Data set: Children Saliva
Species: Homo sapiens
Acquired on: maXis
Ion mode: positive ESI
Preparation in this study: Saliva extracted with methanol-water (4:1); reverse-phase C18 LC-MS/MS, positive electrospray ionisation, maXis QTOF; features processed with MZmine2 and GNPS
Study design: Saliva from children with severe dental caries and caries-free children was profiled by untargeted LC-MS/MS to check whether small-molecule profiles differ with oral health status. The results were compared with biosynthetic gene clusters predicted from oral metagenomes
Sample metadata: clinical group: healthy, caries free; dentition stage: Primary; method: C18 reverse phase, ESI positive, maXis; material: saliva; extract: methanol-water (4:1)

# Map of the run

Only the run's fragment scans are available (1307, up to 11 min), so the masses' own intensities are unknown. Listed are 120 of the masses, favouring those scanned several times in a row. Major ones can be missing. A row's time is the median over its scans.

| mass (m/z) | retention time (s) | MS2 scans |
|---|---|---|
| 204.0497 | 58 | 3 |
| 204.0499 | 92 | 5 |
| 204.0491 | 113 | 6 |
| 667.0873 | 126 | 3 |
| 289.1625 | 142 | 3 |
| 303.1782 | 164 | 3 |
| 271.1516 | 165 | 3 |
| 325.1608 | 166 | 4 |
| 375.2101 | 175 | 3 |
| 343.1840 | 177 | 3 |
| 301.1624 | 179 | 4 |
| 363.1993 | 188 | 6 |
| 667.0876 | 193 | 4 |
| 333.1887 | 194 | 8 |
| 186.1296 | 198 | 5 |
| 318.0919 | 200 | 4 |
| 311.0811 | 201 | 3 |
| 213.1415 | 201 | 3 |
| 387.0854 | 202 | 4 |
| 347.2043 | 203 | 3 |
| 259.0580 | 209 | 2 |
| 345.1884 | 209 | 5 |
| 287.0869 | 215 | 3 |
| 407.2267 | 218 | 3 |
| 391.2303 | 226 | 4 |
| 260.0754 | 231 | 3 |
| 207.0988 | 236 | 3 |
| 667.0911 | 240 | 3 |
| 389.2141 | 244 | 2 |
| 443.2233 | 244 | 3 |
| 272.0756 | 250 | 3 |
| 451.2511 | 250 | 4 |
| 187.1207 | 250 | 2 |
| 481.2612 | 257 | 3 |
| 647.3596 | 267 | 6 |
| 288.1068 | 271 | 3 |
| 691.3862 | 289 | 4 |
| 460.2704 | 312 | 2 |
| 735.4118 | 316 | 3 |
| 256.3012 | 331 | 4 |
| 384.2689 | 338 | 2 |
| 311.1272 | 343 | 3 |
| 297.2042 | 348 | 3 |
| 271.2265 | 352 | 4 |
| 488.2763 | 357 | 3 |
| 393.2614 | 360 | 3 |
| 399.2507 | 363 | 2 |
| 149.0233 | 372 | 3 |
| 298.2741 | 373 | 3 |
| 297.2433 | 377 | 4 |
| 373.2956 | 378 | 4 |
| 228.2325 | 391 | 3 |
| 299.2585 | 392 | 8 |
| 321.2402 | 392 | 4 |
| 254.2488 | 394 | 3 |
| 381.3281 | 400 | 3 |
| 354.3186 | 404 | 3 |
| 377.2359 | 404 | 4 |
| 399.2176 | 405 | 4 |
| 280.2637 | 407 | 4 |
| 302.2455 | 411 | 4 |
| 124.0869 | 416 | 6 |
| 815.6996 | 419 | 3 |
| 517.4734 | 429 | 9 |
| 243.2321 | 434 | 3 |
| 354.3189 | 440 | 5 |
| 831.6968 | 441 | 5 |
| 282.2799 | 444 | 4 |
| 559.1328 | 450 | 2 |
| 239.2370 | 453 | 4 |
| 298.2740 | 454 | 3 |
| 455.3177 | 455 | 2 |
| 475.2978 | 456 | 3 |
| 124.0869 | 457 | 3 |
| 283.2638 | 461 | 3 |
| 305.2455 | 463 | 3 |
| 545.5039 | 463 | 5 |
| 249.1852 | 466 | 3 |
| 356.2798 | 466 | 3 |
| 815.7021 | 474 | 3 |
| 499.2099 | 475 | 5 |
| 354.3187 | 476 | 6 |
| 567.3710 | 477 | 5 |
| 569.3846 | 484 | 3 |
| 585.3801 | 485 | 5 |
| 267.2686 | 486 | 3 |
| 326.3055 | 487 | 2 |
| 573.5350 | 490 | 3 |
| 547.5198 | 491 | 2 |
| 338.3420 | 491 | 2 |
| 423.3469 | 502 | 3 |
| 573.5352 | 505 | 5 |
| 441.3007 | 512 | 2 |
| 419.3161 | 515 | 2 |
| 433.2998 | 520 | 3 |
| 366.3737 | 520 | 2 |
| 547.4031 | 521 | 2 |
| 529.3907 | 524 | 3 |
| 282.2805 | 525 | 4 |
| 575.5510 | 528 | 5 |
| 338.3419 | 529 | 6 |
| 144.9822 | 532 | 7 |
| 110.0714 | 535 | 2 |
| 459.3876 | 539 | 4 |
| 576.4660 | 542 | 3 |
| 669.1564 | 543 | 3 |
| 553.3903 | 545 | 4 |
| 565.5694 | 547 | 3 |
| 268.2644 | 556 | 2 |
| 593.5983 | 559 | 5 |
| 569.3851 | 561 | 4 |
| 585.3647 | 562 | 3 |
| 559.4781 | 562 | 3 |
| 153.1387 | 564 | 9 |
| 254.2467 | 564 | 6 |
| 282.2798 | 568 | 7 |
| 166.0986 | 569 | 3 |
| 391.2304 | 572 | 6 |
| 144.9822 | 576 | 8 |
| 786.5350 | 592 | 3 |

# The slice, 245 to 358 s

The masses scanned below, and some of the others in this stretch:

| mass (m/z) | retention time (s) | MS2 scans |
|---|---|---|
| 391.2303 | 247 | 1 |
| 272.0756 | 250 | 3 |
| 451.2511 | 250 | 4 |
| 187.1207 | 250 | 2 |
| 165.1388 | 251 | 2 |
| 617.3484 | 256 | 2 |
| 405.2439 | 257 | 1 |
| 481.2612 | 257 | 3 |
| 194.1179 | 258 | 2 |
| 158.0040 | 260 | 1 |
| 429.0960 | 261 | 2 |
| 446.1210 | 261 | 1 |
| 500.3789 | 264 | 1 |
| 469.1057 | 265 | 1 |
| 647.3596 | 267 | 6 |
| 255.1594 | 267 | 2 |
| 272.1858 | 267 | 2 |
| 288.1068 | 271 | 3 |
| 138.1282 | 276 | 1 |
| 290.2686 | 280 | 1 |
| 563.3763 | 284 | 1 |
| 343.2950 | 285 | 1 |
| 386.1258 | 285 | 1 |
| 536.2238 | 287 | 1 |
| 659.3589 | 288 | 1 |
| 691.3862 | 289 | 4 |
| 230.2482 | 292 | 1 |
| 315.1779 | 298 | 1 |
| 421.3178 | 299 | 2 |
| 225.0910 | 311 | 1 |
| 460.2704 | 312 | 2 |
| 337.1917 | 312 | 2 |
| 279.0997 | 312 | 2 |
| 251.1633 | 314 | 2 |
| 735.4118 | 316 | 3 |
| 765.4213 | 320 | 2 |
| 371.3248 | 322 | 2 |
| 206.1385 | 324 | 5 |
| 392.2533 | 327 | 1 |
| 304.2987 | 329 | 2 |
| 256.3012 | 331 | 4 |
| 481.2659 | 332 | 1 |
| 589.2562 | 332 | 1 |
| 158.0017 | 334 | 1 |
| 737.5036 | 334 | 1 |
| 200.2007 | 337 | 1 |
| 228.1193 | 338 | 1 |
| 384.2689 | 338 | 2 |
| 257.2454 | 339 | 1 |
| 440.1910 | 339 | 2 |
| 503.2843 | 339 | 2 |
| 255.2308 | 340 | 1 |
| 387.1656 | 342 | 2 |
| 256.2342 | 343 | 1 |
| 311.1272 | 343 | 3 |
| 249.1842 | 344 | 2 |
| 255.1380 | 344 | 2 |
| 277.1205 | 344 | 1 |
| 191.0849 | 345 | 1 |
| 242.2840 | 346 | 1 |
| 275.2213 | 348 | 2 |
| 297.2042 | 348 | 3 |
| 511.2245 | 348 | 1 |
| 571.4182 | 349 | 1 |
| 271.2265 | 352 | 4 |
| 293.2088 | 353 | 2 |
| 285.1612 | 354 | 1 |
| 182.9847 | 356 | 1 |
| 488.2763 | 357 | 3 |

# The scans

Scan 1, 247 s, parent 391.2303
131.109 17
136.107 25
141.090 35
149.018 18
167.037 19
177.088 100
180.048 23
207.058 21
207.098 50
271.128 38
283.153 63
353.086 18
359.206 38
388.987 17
Best structure, with high confidence: Hexa(methoxymethyl)melamine, COCN(COC)c1nc(N(COC)COC)nc(N(COC)COC)n1 (C15H30N6O6, [M+H]+). (p = 0.96). Likely class: Organonitrogen compounds.
Chance of each structure for C15H30N6O6 [M+H]+:
  Hexa(methoxymethyl)melamine, COCN(COC)c1nc(N(COC)COC)nc(N(COC)COC)n1, p=0.96
  none of these, p=0.04

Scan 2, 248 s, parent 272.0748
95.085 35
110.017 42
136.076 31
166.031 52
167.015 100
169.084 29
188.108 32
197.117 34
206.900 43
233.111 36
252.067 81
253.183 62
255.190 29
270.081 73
Precursor loses HF to 252.067. Formula: undetermined. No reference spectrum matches.

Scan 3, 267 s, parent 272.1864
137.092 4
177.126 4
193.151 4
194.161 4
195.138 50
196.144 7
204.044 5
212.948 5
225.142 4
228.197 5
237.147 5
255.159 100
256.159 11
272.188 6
Likely formula C14H22O4 ([M+NH4]+, ion C14H26NO4+). (p = 0.94)

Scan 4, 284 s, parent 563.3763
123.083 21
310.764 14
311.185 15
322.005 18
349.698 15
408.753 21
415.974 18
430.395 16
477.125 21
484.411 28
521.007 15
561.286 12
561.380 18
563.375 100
Ion formula C27H56NaO10+; adduct and structure open. Another ion of the same compound would help confirm this. Much of the strong signal is not assigned to this ion.

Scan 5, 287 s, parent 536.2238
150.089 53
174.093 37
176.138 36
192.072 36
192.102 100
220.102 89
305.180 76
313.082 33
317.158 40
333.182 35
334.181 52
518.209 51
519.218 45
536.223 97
Ion formula probably C25H34N3O10+. (p = 0.54).
Chance of each structure for C25H33N3O10 [M+H]+:
  CC(OC(=O)CCCCCNC(=O)C1CCC(CN2C(=O)C=CC2=O)CC1)OC(=O)ON1C(=O)CCC1=O, p=0.13
  none of these, p=0.87

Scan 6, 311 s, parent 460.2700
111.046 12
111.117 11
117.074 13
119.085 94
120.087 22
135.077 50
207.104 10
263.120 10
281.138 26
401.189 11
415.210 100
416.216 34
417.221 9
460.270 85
Precursor loses C2H7N to 415.210. Likely formula C27H33N5O2 ([M+H]+, ion C27H34N5O2+). A better scan would help confirm this. (p = 0.71)

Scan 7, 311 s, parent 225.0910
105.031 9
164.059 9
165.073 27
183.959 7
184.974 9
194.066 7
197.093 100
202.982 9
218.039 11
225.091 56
Ion formula probably C15H13O2+.

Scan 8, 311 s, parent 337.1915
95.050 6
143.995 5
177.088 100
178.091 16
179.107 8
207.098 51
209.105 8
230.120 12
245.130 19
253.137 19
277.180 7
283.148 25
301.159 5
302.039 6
Ion formula probably C21H25N2O2+. Much of the strong signal is not assigned to this ion.

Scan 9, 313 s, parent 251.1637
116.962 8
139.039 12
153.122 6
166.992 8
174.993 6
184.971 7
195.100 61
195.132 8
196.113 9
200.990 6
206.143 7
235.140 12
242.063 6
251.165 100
Precursor loses C4H8 to 195.100. Ion formula C15H23O3+; adduct and structure open. A better scan would help confirm this. (p = 0.96).
Chance of each structure for C15H22O3 [M+H]+:
  COc1cc(CCCO)cc(CC=C(C)C)c1O, p=0.10
  none of these, p=0.90

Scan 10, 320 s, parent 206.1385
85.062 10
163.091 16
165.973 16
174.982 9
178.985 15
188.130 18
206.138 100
Ion formula probably C9H20NO4+.

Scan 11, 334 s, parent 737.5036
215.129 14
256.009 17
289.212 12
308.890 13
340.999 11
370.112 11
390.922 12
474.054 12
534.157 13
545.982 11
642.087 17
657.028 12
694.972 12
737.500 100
Ion formula probably C36H74NaO13+. Another ion of the same compound would help confirm this. Much of the strong signal is not assigned to this ion.

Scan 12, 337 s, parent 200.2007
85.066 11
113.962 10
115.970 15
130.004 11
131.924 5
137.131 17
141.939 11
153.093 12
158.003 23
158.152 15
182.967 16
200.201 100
Ion formula probably C12H26NO+.

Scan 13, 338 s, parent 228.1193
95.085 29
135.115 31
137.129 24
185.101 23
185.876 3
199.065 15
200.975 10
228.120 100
Ion formula probably C9H19NNaO4+. Another ion of the same compound would help confirm this. (p = 0.60)

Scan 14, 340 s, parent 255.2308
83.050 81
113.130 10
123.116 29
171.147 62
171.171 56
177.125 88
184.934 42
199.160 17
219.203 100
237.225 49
Low-mass fragments fit 123.116 C9H15+, 83.050 C5H7O+. Formula: undetermined. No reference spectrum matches.

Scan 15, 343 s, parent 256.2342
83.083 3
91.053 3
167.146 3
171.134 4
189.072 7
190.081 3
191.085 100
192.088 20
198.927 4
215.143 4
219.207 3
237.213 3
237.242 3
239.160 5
Ion formula probably C16H31O2+. What was isolated is the M+1 isotope of that ion.

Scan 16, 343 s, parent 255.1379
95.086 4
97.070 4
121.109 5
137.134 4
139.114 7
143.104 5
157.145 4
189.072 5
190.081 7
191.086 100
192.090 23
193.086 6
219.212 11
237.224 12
Likely formula C17H18O2 ([M+H]+, ion C17H19O2+). A better scan would help confirm this. (p = 0.74).
Chance of each structure for C17H18O2 [M+H]+:
  9,9-bis(methoxymethyl)fluorene, COCC1(COC)c2ccccc2-c2ccccc21, p=0.21
  1,2-dimethoxy-4-[2-(4-methylphenyl)ethenyl]benzene, COc1ccc(C=Cc2ccc(C)cc2)cc1OC, p=0.03
  none of these, p=0.76

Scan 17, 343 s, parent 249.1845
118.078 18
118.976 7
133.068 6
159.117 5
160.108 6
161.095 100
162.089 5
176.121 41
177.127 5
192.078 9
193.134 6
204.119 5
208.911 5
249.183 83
Likely formula C16H24O2 ([M+H]+, ion C16H25O2+). A better scan would help confirm this. (p = 0.72)

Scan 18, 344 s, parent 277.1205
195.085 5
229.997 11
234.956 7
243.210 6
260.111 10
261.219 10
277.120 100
Comes out with scan 16, and together they fit one molecule, C17H18O2, as [M+H]+ there and [M+Na]+ here. That would make the ion C17H18NaO2+.

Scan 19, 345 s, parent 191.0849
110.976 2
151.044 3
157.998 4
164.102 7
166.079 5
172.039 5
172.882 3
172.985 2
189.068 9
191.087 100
Ion formula C15H11+; adduct and structure open. A better scan would help confirm this.

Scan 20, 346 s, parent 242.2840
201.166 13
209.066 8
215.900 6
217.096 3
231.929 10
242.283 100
Ion formula probably C16H36N+.

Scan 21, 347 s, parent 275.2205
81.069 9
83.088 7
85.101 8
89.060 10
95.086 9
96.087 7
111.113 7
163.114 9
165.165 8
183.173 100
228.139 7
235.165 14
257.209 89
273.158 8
Precursor loses H2O to 257.209. Ion formula C15H31O4+; adduct and structure open. A better scan would help confirm this.

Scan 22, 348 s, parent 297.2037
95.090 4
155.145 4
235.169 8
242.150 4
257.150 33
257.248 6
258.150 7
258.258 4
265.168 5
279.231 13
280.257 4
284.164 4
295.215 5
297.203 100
Ion formula C15H30NaO4+; adduct and structure open. Another ion of the same compound would help confirm this.

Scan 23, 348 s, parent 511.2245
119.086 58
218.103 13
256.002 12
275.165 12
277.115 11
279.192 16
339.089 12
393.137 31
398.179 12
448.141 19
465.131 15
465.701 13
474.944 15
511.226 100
Ion formula probably C29H36O6P+. A better scan would help confirm this.

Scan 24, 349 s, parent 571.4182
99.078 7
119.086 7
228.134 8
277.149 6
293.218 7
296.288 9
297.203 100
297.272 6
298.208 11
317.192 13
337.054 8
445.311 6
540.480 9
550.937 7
Probably MG 12:0, C15H30O4, as [2M+Na]+. Another ion of the same compound would help confirm this. (p = 0.75)

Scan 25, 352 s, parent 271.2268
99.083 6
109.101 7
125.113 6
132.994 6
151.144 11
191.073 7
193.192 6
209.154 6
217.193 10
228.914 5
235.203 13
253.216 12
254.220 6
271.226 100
Precursor loses H2O to 253.216. Ion formula probably C16H31O3+.

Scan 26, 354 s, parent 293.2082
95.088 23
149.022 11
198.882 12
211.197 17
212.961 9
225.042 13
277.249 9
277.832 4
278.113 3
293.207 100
Ion formula probably C16H30NaO3+. Another ion of the same compound would help confirm this.

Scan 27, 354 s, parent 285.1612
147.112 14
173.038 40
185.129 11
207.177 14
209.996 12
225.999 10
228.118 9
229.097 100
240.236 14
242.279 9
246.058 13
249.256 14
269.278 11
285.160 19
Precursor loses C4H8 to 229.097. Ion formula probably C15H26O3P+. A better scan would help confirm this.

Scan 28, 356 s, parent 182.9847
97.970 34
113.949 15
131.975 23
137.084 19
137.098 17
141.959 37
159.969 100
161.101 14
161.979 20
Reads as inorganic or metal-containing ion. (p = 0.80)

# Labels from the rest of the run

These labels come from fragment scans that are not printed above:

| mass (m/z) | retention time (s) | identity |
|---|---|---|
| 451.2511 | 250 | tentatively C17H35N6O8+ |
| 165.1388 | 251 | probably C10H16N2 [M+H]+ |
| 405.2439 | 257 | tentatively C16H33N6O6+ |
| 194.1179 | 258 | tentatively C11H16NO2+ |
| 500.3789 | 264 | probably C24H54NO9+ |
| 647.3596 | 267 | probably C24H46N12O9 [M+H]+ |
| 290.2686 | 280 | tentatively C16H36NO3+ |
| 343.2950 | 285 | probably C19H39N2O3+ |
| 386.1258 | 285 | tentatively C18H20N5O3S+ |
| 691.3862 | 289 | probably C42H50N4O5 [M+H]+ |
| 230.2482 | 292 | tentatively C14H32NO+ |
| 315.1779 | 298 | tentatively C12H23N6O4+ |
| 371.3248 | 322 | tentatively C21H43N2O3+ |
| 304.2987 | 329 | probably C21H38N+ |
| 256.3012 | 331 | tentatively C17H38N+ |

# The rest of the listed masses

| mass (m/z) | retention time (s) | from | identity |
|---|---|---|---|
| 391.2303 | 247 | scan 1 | Hexa(methoxymethyl)melamine, C15H30N6O6 [M+H]+, usually a lab contaminant |
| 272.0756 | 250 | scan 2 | not assigned |
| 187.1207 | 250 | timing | probably [M+Na]+ of the molecule that gives 165.1388 (C10H16N2) |
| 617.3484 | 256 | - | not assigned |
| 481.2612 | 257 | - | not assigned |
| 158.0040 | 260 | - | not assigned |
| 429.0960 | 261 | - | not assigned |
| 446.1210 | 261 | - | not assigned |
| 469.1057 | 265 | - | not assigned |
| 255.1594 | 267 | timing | probably [M+H]+ of the molecule that gives 272.1858 (C14H22O4) |
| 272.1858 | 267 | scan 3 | probably C14H22O4 [M+NH4]+ |
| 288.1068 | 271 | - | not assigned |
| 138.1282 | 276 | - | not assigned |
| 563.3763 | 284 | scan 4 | probably C27H56NaO10+ (the spectrum may be mixed) |
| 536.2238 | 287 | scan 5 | tentatively C25H34N3O10+ |
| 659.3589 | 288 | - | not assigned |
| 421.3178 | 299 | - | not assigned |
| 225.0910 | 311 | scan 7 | tentatively C15H13O2+ |
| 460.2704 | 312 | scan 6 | probably C27H33N5O2 [M+H]+ |
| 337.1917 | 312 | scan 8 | tentatively C21H25N2O2+ (the spectrum may be mixed) |
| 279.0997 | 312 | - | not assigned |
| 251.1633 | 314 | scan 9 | probably C15H23O3+ |
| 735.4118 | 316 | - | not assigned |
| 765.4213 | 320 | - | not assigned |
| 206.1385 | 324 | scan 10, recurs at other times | tentatively C9H20NO4+ (perhaps background, or a peak's tail) |
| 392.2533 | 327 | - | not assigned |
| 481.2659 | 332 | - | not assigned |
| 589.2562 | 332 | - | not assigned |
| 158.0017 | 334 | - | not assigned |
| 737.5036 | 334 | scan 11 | tentatively C36H74NaO13+ (the spectrum may be mixed) |
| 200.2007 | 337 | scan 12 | tentatively C12H26NO+ |
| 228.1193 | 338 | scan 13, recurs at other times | tentatively C9H19NNaO4+ (perhaps background, or a peak's tail) |
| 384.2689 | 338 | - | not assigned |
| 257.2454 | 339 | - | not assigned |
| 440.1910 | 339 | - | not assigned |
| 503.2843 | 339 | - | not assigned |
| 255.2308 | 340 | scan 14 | not assigned |
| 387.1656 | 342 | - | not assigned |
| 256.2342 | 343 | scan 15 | perhaps an isotope peak of C16H31O2+ |
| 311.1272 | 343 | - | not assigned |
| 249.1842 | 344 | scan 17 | probably C16H24O2 [M+H]+ |
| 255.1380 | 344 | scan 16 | probably C17H18O2 [M+H]+ |
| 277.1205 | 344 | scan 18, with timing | probably [M+Na]+ of the molecule that gives 255.1380 (C17H18O2) |
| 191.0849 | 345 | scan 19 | probably C15H11+ |
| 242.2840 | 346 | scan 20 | tentatively C16H36N+ |
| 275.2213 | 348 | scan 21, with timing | probably [M+H]+ of the molecule that gives 571.4182 (likely MG 12:0) |
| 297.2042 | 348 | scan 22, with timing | probably [M+Na]+ of the molecule that gives 571.4182 (likely MG 12:0) |
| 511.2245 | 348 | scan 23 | tentatively C29H36O6P+ |
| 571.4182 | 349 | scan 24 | likely MG 12:0, C15H30O4 [2M+Na]+ |
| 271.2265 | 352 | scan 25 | tentatively C16H31O3+ |
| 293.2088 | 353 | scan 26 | tentatively C16H30NaO3+ |
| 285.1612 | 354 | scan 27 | tentatively C15H26O3P+ |
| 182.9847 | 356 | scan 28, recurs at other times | probably an inorganic or metal-containing ion (perhaps background, or a peak's tail) |
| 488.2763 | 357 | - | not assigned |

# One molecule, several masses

- At 251 s, 2 masses probably come from one molecule, C10H16N2: 165.1388 [M+H]+ and 187.1207 [M+Na]+.
- At 267 s, 2 masses probably come from one molecule, C14H22O4: 272.1858 [M+NH4]+ and 255.1594 [M+H]+.
- At 344 s, 2 masses probably come from one molecule, C17H18O2: 255.1380 [M+H]+ and 277.1205 [M+Na]+.
- At 349 s, 3 masses probably come from one molecule, likely MG 12:0 (C15H30O4): 571.4182 [2M+Na]+, 275.2213 [M+H]+ and 297.2042 [M+Na]+.